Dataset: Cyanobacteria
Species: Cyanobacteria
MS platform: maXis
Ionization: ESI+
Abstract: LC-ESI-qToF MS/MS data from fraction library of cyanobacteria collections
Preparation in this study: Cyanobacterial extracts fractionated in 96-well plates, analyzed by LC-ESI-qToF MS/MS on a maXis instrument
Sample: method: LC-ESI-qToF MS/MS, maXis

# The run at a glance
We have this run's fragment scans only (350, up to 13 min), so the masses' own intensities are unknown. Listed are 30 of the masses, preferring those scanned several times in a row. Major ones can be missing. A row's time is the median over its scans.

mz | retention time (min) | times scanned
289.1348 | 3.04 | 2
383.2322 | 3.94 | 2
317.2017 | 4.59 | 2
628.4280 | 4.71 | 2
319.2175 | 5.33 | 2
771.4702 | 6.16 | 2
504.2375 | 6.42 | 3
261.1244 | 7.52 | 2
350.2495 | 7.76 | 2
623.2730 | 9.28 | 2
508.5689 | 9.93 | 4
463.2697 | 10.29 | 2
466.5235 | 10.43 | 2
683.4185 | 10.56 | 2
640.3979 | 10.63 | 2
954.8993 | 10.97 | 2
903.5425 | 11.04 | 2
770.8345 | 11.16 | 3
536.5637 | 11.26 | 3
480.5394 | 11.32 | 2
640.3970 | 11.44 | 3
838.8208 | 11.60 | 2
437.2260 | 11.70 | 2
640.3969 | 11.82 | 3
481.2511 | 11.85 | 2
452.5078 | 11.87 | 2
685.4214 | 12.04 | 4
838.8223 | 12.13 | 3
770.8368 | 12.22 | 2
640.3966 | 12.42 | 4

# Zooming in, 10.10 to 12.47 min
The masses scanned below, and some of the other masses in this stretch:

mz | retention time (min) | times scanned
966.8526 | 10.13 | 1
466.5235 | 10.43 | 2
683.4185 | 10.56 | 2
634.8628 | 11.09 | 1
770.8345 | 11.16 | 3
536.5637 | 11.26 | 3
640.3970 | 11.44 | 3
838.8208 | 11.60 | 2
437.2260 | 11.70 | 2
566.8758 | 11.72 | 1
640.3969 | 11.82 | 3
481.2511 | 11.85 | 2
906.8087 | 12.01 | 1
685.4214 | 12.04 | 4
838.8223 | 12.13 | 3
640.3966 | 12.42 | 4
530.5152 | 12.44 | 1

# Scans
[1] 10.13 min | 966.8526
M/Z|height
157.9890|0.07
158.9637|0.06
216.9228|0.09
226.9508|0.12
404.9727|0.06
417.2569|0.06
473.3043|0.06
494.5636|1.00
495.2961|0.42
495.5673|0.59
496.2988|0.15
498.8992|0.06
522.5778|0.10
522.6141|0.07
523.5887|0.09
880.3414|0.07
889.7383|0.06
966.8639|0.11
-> Ion formula probably C62H112NO6+.

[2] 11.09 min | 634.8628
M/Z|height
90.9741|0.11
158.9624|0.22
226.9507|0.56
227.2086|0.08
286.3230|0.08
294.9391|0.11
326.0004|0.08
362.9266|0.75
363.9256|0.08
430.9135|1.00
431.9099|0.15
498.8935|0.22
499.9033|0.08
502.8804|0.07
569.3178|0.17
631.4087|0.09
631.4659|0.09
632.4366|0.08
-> Reads as inorganic or metal-containing ion. This scan alone may not settle the call. (p = 0.78)

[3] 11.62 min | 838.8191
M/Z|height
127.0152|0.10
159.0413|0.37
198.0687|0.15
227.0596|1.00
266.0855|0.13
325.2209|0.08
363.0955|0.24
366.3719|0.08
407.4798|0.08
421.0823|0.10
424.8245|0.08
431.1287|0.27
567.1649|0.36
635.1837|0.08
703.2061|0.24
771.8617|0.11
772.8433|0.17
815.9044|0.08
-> Probably not a sample metabolite as such: salt cluster ion, C9H11N2O25Na11K+. This scan alone may not settle the call. (p = 0.56)

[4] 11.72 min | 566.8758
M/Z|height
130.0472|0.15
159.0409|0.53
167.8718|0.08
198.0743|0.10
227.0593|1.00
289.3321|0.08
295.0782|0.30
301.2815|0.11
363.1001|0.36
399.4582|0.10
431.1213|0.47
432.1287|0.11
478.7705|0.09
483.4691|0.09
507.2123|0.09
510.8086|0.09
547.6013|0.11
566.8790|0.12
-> Reads as inorganic or metal-containing ion. This scan alone may not settle the call. (p = 0.66)

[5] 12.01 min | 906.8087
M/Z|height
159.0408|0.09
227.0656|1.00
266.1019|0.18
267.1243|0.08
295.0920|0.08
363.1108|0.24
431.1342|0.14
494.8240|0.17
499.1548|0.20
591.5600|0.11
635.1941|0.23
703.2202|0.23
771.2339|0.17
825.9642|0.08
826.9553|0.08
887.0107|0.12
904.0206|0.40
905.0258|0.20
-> Ion formula probably C56H108NO7+. Another ion of the same compound would help confirm this. Some main peaks are unassigned, so the spectrum may be mixed.

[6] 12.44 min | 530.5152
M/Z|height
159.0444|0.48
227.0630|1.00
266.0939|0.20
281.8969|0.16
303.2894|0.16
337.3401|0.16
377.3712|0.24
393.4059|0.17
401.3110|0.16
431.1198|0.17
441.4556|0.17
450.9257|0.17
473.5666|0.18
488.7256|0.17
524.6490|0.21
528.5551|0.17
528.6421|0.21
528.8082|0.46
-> Ion formula probably C32H68NO4+. Another ion of the same compound would help confirm this.

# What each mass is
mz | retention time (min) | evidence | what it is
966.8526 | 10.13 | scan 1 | tentatively C62H112NO6+
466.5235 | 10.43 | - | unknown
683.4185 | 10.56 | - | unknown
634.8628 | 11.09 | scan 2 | probably an inorganic or metal-containing ion
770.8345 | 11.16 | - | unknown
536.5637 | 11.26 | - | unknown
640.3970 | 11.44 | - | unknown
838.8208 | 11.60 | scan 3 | probably a salt cluster ion
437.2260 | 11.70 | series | likely an ethoxylated polymer, in a series 44.026 Da apart in neutral mass
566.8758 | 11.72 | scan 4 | probably an inorganic or metal-containing ion
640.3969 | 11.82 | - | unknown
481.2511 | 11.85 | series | likely an ethoxylated polymer, in a series 44.026 Da apart in neutral mass
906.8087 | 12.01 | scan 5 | tentatively C56H108NO7+ (the spectrum may be mixed)
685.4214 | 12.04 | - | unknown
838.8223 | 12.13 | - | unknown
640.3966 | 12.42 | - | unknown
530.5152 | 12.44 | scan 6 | tentatively C32H68NO4+